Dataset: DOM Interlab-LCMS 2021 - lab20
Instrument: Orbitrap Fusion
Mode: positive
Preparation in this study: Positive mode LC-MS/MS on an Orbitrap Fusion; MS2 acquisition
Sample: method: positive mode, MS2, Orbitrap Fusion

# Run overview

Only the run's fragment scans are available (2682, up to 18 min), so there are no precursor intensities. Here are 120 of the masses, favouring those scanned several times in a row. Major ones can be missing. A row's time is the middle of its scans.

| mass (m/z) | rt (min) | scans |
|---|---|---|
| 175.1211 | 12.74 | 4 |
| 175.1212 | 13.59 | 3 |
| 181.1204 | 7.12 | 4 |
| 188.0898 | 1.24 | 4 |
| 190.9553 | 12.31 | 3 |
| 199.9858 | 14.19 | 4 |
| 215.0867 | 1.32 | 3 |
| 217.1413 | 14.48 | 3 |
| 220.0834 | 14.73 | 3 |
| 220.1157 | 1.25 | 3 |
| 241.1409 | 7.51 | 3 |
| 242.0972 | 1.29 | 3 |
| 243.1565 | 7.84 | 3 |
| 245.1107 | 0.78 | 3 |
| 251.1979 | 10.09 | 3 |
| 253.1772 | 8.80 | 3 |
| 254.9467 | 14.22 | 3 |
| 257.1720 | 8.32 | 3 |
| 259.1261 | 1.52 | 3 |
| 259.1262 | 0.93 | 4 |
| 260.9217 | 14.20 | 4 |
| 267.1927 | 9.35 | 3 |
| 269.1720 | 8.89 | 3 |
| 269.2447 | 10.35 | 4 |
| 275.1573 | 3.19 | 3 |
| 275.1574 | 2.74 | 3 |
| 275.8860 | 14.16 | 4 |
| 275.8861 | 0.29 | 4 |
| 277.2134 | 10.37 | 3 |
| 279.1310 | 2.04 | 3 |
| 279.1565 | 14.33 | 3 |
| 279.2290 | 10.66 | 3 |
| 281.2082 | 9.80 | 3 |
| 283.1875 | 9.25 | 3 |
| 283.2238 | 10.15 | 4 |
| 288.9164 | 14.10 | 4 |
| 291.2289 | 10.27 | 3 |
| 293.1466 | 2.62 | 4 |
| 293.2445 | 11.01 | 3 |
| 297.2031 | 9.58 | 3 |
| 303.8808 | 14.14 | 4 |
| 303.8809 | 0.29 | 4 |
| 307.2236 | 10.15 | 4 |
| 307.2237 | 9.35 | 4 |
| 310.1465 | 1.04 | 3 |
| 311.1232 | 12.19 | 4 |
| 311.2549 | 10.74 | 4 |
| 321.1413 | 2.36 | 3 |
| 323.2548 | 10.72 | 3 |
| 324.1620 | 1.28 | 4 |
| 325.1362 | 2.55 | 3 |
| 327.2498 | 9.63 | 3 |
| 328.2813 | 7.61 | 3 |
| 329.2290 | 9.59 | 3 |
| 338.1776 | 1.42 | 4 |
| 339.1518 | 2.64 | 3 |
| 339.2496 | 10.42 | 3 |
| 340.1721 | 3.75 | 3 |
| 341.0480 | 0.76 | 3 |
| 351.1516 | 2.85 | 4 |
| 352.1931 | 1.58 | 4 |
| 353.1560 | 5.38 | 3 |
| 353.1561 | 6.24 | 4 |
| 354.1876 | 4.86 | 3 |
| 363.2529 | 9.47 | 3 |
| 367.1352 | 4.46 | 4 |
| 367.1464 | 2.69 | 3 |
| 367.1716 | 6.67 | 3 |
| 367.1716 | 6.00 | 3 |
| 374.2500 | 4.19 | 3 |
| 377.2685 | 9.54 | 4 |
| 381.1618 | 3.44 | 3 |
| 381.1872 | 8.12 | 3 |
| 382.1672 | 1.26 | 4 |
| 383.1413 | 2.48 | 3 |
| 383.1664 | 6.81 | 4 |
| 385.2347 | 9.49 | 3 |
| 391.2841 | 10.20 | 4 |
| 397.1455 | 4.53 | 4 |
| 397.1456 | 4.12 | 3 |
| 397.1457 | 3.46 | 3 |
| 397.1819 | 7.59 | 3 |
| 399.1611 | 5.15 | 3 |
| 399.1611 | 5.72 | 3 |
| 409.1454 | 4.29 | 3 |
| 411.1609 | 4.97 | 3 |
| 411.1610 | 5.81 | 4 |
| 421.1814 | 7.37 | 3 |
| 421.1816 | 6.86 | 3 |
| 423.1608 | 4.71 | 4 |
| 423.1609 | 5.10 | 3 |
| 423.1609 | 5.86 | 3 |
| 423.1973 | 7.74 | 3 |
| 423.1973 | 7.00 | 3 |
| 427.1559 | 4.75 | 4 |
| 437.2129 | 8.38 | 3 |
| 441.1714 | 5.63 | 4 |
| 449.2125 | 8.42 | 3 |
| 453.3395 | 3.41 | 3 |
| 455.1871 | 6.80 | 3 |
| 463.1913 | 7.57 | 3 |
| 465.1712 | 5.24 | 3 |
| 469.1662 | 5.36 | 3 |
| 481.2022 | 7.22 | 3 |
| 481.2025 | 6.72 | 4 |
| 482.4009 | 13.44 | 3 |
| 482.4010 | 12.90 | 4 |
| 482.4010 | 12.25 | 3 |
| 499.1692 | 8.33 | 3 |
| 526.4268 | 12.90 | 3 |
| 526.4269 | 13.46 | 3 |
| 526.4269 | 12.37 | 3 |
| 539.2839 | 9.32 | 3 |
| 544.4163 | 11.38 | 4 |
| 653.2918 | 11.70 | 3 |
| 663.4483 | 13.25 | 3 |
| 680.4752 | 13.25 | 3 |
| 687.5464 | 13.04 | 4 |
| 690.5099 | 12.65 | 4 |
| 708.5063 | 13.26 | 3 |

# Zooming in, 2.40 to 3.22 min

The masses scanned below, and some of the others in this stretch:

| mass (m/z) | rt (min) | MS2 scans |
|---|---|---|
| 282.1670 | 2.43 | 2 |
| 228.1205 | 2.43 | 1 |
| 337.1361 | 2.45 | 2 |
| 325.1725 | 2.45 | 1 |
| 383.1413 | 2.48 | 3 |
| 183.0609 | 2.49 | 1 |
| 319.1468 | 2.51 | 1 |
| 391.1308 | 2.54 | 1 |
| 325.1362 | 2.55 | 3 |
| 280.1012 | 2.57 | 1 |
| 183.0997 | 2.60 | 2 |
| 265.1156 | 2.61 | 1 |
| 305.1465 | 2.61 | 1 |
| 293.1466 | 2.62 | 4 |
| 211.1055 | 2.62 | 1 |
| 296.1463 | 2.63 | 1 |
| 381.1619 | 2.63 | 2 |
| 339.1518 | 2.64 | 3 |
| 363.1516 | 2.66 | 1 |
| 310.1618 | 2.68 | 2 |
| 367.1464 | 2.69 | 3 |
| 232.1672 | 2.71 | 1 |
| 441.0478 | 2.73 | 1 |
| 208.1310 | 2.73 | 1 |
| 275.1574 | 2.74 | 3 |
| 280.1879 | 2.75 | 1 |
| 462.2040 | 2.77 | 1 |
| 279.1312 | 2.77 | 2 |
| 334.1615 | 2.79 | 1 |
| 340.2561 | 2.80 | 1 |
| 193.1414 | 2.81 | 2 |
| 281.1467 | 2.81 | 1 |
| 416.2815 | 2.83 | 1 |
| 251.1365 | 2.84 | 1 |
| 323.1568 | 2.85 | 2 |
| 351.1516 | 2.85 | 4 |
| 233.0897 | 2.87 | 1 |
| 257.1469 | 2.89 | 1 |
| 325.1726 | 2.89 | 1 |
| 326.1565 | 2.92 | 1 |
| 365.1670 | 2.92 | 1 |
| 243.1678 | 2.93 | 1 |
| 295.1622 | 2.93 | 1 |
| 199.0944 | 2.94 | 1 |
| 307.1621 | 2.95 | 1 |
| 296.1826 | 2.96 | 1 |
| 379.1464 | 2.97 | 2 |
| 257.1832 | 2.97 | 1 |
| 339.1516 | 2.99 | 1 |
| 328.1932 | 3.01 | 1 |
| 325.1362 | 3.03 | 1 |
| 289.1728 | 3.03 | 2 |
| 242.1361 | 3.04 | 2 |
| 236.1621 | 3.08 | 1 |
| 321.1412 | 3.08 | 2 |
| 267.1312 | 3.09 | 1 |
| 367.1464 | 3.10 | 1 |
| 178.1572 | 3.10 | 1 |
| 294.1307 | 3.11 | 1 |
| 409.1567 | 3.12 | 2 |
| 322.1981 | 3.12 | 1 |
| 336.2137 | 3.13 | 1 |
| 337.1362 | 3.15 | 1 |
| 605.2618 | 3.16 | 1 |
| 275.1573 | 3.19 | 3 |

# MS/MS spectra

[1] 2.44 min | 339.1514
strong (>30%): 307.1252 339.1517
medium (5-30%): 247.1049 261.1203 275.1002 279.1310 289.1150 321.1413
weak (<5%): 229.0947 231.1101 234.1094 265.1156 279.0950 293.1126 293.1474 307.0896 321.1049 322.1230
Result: Ion formula C16H23N2O6+; adduct and structure open.
Peak assignments: m/z 339.1517 C16H23N2O6+ (precursor); m/z 321.1413 C16H21N2O5+; m/z 307.1252 C15H19N2O5+; m/z 289.1150 C15H17N2O4+; m/z 279.1310 C14H19N2O4+; m/z 279.0950 C13H15N2O5+; m/z 275.1002 C14H15N2O4+; m/z 265.1156 C13H17N2O4+; m/z 261.1203 C14H17N2O3+; m/z 247.1049 C13H15N2O3+; m/z 234.1094 C13H16NO3+; m/z 231.1101 C13H15N2O2+; m/z 229.0947 C13H13N2O2+

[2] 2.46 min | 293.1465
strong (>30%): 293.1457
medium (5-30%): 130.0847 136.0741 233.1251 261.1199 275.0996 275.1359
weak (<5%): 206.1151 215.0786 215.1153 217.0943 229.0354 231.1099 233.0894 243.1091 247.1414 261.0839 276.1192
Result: Best ion formula, uncertain: C15H21N2O4+. May be an in-source fragment.
Peak assignments: m/z 293.1457 C15H21N2O4+ (precursor); m/z 276.1192 C15H18NO4+; m/z 275.1359 C15H19N2O3+; m/z 261.1199 C14H17N2O3+; m/z 247.1414 C14H19N2O2+; m/z 243.1091 C14H15N2O2+; m/z 233.1251 C13H17N2O2+; m/z 233.0894 C12H13N2O3+; m/z 231.1099 C13H15N2O2+; m/z 217.0943 C12H13N2O2+; m/z 215.1153 C13H15N2O+; m/z 215.0786 C12H11N2O2+; m/z 206.1151 C12H16NO2+; m/z 136.0741 C8H10NO+; m/z 130.0847 C6H12NO2+

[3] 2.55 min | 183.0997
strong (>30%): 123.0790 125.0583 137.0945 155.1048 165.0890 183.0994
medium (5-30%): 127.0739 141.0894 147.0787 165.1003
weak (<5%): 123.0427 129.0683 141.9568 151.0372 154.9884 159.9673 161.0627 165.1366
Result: Ion formula C10H15O3+; adduct and structure open.
Peak assignments: m/z 183.0994 C10H15O3+ (precursor); m/z 165.0890 C10H13O2+; m/z 155.1048 C9H15O2+; m/z 147.0787 C10H11O+; m/z 141.0894 C8H13O2+; m/z 137.0945 C9H13O+; m/z 127.0739 C7H11O2+; m/z 125.0583 C7H9O2+; m/z 123.0790 C8H11O+

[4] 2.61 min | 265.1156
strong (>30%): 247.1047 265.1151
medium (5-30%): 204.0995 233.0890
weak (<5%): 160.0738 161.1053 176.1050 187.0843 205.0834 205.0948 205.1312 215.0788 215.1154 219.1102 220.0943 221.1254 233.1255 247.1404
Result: Best ion formula, uncertain: C13H17N2O4+. May be an in-source fragment.
Peak assignments: m/z 265.1151 C13H17N2O4+ (precursor); m/z 247.1047 C13H15N2O3+; m/z 233.0890 C12H13N2O3+; m/z 221.1254 C12H17N2O2+; m/z 219.1102 C12H15N2O2+; m/z 215.0788 C12H11N2O2+; m/z 205.0948 C11H13N2O2+; m/z 204.0995 C12H14NO2+; m/z 187.0843 C11H11N2O+; m/z 161.1053 C10H13N2+; m/z 160.0738 C10H10NO+

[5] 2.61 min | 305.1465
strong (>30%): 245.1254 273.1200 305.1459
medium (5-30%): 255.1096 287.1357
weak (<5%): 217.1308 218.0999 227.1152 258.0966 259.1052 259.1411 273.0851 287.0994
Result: Ion formula C16H21N2O4+; adduct and structure open.
Peak assignments: m/z 305.1459 C16H21N2O4+ (precursor); m/z 287.1357 C16H19N2O3+; m/z 273.1200 C15H17N2O3+; m/z 255.1096 C15H15N2O2+; m/z 245.1254 C14H17N2O2+

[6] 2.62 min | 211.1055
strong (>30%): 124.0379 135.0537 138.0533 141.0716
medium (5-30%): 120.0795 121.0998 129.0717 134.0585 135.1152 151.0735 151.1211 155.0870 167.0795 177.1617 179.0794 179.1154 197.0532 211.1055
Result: Ion C10H15N2O3+, likely [M+H]+ of C10H14N2O3; structure open.
Peak assignments: m/z 211.1055 C10H15N2O3+ (precursor); m/z 179.0794 C9H11N2O2+; m/z 167.0795 C8H11N2O2+; m/z 151.0735 C9H11O2+; m/z 138.0533 C7H8NO2+; m/z 135.0537 C7H7N2O+; m/z 134.0585 C8H8NO+; m/z 124.0379 C6H6NO2+; m/z 121.0998 C9H13+; m/z 120.0795 C8H10N+

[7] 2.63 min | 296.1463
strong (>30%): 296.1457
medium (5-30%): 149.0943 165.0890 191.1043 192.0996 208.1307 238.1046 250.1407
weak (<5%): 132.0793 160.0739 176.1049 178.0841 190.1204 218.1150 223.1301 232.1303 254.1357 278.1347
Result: Ion C15H22NO5+, likely [M+H]+ of C15H21NO5; structure open.
Peak assignments: m/z 296.1457 C15H22NO5+ (precursor); m/z 278.1347 C15H20NO4+; m/z 254.1357 C13H20NO4+; m/z 250.1407 C14H20NO3+; m/z 238.1046 C12H16NO4+; m/z 232.1303 C14H18NO2+; m/z 223.1301 C13H19O3+; m/z 218.1150 C13H16NO2+; m/z 208.1307 C12H18NO2+; m/z 192.0996 C11H14NO2+; m/z 191.1043 C12H15O2+; m/z 190.1204 C12H16NO+; m/z 178.0841 C10H12NO2+; m/z 176.1049 C11H14NO+; m/z 165.0890 C10H13O2+; m/z 160.0739 C10H10NO+; m/z 149.0943 C10H13O+; m/z 132.0793 C9H10N+

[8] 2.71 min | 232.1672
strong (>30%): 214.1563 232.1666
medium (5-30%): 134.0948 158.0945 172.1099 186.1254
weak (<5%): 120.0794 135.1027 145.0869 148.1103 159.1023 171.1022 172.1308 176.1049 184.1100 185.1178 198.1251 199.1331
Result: Ion C15H22NO+, likely [M+H]+ of C15H21NO; structure open.
Peak assignments: m/z 232.1666 C15H22NO+ (precursor); m/z 214.1563 C15H20N+; m/z 186.1254 C13H16N+; m/z 184.1100 C13H14N+; m/z 176.1049 C11H14NO+; m/z 172.1099 C12H14N+; m/z 158.0945 C11H12N+; m/z 148.1103 C10H14N+; m/z 134.0948 C9H12N+; m/z 120.0794 C8H10N+

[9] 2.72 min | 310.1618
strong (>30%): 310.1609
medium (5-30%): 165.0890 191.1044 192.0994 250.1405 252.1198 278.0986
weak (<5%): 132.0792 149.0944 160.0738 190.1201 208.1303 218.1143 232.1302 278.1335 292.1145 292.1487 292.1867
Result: Ion formula C16H24NO5+; adduct and structure open.
Peak assignments: m/z 310.1609 C16H24NO5+ (precursor); m/z 252.1198 C13H18NO4+; m/z 250.1405 C14H20NO3+; m/z 232.1302 C14H18NO2+; m/z 218.1143 C13H16NO2+; m/z 208.1303 C12H18NO2+; m/z 192.0994 C11H14NO2+; m/z 191.1044 C12H15O2+; m/z 190.1201 C12H16NO+; m/z 165.0890 C10H13O2+; m/z 160.0738 C10H10NO+; m/z 149.0944 C10H13O+; m/z 132.0792 C9H10N+

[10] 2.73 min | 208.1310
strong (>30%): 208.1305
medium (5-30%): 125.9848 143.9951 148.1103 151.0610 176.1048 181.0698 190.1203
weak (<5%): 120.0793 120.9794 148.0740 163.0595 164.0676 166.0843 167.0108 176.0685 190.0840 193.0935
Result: Ion formula C12H18NO2+; adduct and structure open.
Peak assignments: m/z 208.1305 C12H18NO2+ (precursor); m/z 190.1203 C12H16NO+; m/z 176.1048 C11H14NO+; m/z 166.0843 C9H12NO2+; m/z 151.0610 C8H9NO2+•; m/z 148.1103 C10H14N+; m/z 148.0740 C9H10NO+; m/z 120.0793 C8H10N+

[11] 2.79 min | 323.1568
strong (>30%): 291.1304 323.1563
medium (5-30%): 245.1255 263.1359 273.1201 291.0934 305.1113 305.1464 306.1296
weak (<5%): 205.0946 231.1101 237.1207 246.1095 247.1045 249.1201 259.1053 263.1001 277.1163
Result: Best ion formula, uncertain: C16H23N2O5+.
Peak assignments: m/z 323.1563 C16H23N2O5+ (precursor); m/z 306.1296 C16H20NO5+; m/z 305.1464 C16H21N2O4+; m/z 291.1304 C15H19N2O4+; m/z 273.1201 C15H17N2O3+; m/z 263.1359 C14H19N2O3+; m/z 263.1001 C13H15N2O4+; m/z 259.1053 C14H15N2O3+; m/z 249.1201 C13H17N2O3+; m/z 247.1045 C13H15N2O3+; m/z 246.1095 C14H16NO3+; m/z 245.1255 C14H17N2O2+; m/z 237.1207 C12H17N2O3+; m/z 231.1101 C13H15N2O2+; m/z 205.0946 C11H13N2O2+

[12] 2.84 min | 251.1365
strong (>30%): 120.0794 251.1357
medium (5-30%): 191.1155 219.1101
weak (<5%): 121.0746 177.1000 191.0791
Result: Ion formula C13H19N2O3+; adduct and structure open.
Peak assignments: m/z 251.1357 C13H19N2O3+ (precursor); m/z 219.1101 C12H15N2O2+; m/z 191.1155 C11H15N2O+; m/z 121.0746 C7H9N2+; m/z 120.0794 C8H10N+

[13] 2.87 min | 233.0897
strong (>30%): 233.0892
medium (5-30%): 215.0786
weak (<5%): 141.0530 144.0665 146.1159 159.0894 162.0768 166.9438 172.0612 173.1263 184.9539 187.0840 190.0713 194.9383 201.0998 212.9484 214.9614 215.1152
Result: Best ion formula, uncertain: C12H13N2O3+.
Peak assignments: m/z 233.0892 C12H13N2O3+ (precursor); m/z 215.0786 C12H11N2O2+; m/z 190.0713 C10H10N2O2+•; m/z 187.0840 C11H11N2O+; m/z 172.0612 C10H8N2O+•; m/z 162.0768 C9H10N2O+•; m/z 159.0894 C10H11N2+; m/z 144.0665 C9H8N2+•; m/z 141.0530 C7H9O3+

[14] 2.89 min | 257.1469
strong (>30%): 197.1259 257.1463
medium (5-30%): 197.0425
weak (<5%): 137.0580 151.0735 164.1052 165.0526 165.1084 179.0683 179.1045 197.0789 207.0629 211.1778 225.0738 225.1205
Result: Ion formula C12H21N2O4+; adduct and structure open. Another ion of the same compound would help confirm this.
Peak assignments: m/z 257.1463 C12H21N2O4+ (precursor); m/z 197.1259 C10H17N2O2+; m/z 179.0683 C10H11O3+

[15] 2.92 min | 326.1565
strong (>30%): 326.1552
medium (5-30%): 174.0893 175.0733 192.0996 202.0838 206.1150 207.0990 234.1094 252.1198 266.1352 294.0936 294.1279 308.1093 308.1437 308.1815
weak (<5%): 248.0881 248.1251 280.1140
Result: Ion C16H24NO6+, likely [M+H]+ of C16H23NO6; structure open.
Peak assignments: m/z 326.1552 C16H24NO6+ (precursor); m/z 280.1140 C14H18NO5+; m/z 266.1352 C14H20NO4+; m/z 252.1198 C13H18NO4+; m/z 248.1251 C14H18NO3+; m/z 248.0881 C13H14NO4+; m/z 234.1094 C13H16NO3+; m/z 207.0990 C12H15O3+; m/z 206.1150 C12H16NO2+; m/z 192.0996 C11H14NO2+; m/z 175.0733 C11H11O2+; m/z 174.0893 C11H12NO+

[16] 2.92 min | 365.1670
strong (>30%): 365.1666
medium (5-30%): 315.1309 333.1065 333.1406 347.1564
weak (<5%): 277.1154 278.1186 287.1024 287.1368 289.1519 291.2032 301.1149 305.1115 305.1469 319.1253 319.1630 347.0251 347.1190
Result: Ion formula C18H25N2O6+; adduct and structure open.
Peak assignments: m/z 365.1666 C18H25N2O6+ (precursor); m/z 347.1564 C18H23N2O5+; m/z 333.1406 C17H21N2O5+; m/z 319.1253 C16H19N2O5+; m/z 315.1309 C17H19N2O4+; m/z 305.1469 C16H21N2O4+; m/z 301.1149 C16H17N2O4+; m/z 289.1519 C16H21N2O3+; m/z 277.1154 C14H17N2O4+

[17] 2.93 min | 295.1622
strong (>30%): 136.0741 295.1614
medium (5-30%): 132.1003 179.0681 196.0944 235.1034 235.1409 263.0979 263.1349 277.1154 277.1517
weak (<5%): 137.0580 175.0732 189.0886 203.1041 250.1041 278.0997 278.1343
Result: Ion C15H23N2O4+, likely [M+H]+ of C15H22N2O4; structure open. Class: Carboxylic acids and derivatives.
Peak assignments: m/z 295.1614 C15H23N2O4+ (precursor); m/z 278.1343 C15H20NO4+; m/z 277.1517 C15H21N2O3+; m/z 250.1041 C13H16NO4+; m/z 235.1409 C13H19N2O2+; m/z 203.1041 C13H15O2+; m/z 196.0944 C10H14NO3+; m/z 189.0886 C12H13O2+; m/z 179.0681 C10H11O3+; m/z 175.0732 C11H11O2+; m/z 137.0580 C8H9O2+; m/z 136.0741 C8H10NO+; m/z 132.1003 C6H14NO2+
Possible structures for C15H22N2O4 [M+H]+ (probability): COC(=O)C(Cc1ccc(O)cc1)NC(=O)C(N)C(C)C (0.08); 2-(6-aminohexanoylamino)-3-(4-hydroxyphenyl)propanoic acid, NCCCCCC(=O)NC(Cc1ccc(O)cc1)C(=O)O (0.03); not listed (0.89)

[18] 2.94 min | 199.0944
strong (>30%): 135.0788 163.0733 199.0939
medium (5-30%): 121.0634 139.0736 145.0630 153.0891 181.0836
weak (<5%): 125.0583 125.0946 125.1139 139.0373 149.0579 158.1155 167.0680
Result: Ion C10H15O4+, likely [M+H]+ of C10H14O4; structure open.
Peak assignments: m/z 199.0939 C10H15O4+ (precursor); m/z 181.0836 C10H13O3+; m/z 163.0733 C10H11O2+; m/z 153.0891 C9H13O2+; m/z 145.0630 C10H9O+; m/z 139.0736 C8H11O2+; m/z 135.0788 C9H11O+; m/z 125.0946 C8H13O+; m/z 121.0634 C8H9O+

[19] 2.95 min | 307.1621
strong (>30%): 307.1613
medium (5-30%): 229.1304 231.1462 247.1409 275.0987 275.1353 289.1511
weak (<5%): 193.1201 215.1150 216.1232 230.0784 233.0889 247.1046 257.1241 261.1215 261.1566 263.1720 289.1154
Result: Ion formula C16H23N2O4+; adduct and structure open.
Peak assignments: m/z 307.1613 C16H23N2O4+ (precursor); m/z 289.1511 C16H21N2O3+; m/z 275.1353 C15H19N2O3+; m/z 263.1720 C15H23N2O2+; m/z 261.1566 C15H21N2O2+; m/z 247.1409 C14H19N2O2+; m/z 247.1046 C13H15N2O3+; m/z 233.0889 C12H13N2O3+; m/z 231.1462 C14H19N2O+; m/z 230.0784 C13H12NO3+; m/z 229.1304 C14H17N2O+; m/z 215.1150 C13H15N2O+; m/z 193.1201 C12H17O2+

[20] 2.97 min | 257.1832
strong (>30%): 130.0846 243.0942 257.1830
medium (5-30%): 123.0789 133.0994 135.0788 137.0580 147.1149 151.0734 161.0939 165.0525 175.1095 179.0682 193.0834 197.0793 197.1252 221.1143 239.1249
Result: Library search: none. No formula scored well. Low-mass fragments fit 130.0846 C6H12NO2+, 123.0789 C8H11O+.

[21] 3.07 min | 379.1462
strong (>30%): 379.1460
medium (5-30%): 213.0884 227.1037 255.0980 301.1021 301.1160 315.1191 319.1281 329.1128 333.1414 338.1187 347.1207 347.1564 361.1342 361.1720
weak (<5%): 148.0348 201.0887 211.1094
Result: Best ion formula, uncertain: C18H23N2O7+. This spectrum alone may not be enough to confirm it.
Peak assignments: m/z 379.1460 C18H23N2O7+ (precursor); m/z 361.1342 C18H21N2O6+; m/z 347.1207 C17H19N2O6+; m/z 338.1187 C16H20NO7+; m/z 333.1414 C17H21N2O5+; m/z 255.0980 C16H15O3+; m/z 227.1037 C15H15O2+; m/z 213.0884 C14H13O2+; m/z 211.1094 C15H15O+; m/z 201.0887 C13H13O2+

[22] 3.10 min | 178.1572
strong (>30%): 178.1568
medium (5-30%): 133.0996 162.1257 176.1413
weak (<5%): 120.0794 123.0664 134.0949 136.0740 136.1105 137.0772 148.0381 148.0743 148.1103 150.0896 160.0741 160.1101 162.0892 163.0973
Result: Ion C12H20N+, likely [M+H]+ of C12H19N; structure open. Class: Benzene and substituted derivatives.
Peak assignments: m/z 178.1568 C12H20N+ (precursor); m/z 162.1257 C11H16N+; m/z 148.1103 C10H14N+; m/z 136.1105 C9H14N+; m/z 134.0949 C9H12N+; m/z 133.0996 C10H13+; m/z 120.0794 C8H10N+
Possible structures for C12H19N [M+H]+ (probability): 2,6-Diisopropylaniline, CC(C)c1cccc(C(C)C)c1N (0.15); not listed (0.85)

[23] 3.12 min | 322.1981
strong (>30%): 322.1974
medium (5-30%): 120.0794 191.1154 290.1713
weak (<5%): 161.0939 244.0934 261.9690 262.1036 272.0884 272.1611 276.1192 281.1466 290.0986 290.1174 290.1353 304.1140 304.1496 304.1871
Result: Best ion formula, uncertain: C18H28NO4+.

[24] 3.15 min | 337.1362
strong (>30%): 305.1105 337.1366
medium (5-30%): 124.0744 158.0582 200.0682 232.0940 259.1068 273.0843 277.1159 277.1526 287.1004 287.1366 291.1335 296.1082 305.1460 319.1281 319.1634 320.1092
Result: Ion formula C16H21N2O6+; adduct and structure open.
Peak assignments: m/z 337.1366 C16H21N2O6+ (precursor); m/z 320.1092 C16H18NO6+; m/z 305.1105 C15H17N2O5+; m/z 277.1159 C14H17N2O4+; m/z 273.0843 C14H13N2O4+; m/z 232.0940 C13H14NO3+; m/z 200.0682 C12H10NO2+; m/z 158.0582 C10H8NO+; m/z 124.0744 C7H10NO+

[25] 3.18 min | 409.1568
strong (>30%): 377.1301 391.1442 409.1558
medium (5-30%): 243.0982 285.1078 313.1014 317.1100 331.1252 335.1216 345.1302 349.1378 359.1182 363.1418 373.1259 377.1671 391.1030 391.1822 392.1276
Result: Ion C19H25N2O8+, likely [M+H]+ of C19H24N2O8; structure open.
Peak assignments: m/z 409.1558 C19H25N2O8+ (precursor); m/z 391.1442 C19H23N2O7+; m/z 377.1301 C18H21N2O7+; m/z 359.1182 C18H19N2O6+; m/z 331.1252 C17H19N2O5+; m/z 317.1100 C16H17N2O5+; m/z 285.1078 C17H17O4+; m/z 243.0982 C15H15O3+

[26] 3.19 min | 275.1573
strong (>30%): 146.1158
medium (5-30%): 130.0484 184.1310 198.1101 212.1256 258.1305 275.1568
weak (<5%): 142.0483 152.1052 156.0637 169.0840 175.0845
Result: Ion C12H23N2O5+, likely [M+H]+ of C12H22N2O5; structure open. Class: Carboxylic acids and derivatives.
Peak assignments: m/z 275.1568 C12H23N2O5+ (precursor); m/z 258.1305 C12H20NO5+; m/z 212.1256 C11H18NO3+; m/z 198.1101 C10H16NO3+; m/z 184.1310 C10H18NO2+; m/z 169.0840 C9H13O3+; m/z 146.1158 C7H16NO2+; m/z 130.0484 C5H8NO3+

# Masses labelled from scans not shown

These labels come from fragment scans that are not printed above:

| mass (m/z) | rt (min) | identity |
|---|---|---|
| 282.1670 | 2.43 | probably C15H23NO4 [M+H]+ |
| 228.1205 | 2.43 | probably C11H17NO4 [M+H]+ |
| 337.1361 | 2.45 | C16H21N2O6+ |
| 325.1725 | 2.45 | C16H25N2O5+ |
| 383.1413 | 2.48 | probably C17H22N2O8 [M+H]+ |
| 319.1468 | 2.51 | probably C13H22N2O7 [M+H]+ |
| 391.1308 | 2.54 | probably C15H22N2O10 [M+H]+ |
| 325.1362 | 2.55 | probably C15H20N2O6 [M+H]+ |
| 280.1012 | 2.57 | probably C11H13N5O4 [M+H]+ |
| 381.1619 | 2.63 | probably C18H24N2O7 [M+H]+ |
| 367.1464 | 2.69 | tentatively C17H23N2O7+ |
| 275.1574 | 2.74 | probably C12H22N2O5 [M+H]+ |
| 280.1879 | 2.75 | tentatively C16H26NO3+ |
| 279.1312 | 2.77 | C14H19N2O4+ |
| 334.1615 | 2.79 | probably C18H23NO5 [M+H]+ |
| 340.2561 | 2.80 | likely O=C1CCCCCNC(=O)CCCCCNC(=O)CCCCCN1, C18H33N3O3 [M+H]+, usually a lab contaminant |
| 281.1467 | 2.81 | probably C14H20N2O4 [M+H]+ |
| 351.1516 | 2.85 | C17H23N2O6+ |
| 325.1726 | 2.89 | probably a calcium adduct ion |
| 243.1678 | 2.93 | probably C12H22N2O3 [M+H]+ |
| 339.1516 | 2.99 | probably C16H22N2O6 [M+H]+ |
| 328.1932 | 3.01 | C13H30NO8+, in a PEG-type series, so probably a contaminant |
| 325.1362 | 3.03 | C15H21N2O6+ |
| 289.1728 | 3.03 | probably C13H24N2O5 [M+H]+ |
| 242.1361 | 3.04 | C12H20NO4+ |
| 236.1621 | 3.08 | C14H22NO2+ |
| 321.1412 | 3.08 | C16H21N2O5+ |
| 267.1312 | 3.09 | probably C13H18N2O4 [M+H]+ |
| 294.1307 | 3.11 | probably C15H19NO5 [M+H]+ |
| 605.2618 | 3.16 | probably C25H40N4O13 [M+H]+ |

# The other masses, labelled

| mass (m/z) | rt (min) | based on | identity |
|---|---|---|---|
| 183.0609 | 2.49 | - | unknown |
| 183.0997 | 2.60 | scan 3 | C10H15O3+ |
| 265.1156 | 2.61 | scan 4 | tentatively C13H17N2O4+ |
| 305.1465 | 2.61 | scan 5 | C16H21N2O4+ |
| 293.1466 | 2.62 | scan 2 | tentatively C15H21N2O4+ |
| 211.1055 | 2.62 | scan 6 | probably C10H14N2O3 [M+H]+ |
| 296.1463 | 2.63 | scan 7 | probably C15H21NO5 [M+H]+ |
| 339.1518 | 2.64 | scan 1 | C16H23N2O6+ |
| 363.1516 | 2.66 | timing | probably [M+H-H2O]+ of the molecule that gives 381.1619 (C18H24N2O7) |
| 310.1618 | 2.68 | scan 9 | C16H24NO5+ |
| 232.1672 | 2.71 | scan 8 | probably C15H21NO [M+H]+ |
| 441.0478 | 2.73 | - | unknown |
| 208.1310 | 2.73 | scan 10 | C12H18NO2+ |
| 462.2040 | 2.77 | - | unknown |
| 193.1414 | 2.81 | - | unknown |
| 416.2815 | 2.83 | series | likely a PEG-type polymer or detergent, in a series 44.026 Da apart in neutral mass |
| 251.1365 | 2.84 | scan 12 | C13H19N2O3+ |
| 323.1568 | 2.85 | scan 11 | tentatively C16H23N2O5+ |
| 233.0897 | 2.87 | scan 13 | tentatively C12H13N2O3+ |
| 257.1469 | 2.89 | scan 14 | probably C12H21N2O4+ |
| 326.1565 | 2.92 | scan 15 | probably C16H23NO6 [M+H]+ |
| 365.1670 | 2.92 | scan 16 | C18H25N2O6+ |
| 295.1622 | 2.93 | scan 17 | probably C15H22N2O4 [M+H]+ |
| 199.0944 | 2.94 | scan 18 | probably C10H14O4 [M+H]+ |
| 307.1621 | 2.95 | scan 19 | C16H23N2O4+ |
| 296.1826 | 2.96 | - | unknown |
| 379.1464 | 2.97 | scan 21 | tentatively C18H23N2O7+ |
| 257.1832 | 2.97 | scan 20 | unknown |
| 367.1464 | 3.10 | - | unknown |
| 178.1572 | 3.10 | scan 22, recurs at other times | probably C12H19N [M+H]+ (perhaps background, or a peak's tail) |
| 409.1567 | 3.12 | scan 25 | probably C19H24N2O8 [M+H]+ |
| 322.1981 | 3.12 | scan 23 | tentatively C18H28NO4+ |
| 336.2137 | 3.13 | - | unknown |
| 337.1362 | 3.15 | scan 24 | C16H21N2O6+ |
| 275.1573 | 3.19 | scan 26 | probably C12H22N2O5 [M+H]+ |

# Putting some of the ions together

- At 2.63 min, 2 masses probably come from one molecule, C18H24N2O7: 381.1619 [M+H]+ and 363.1516 [M+H-H2O]+.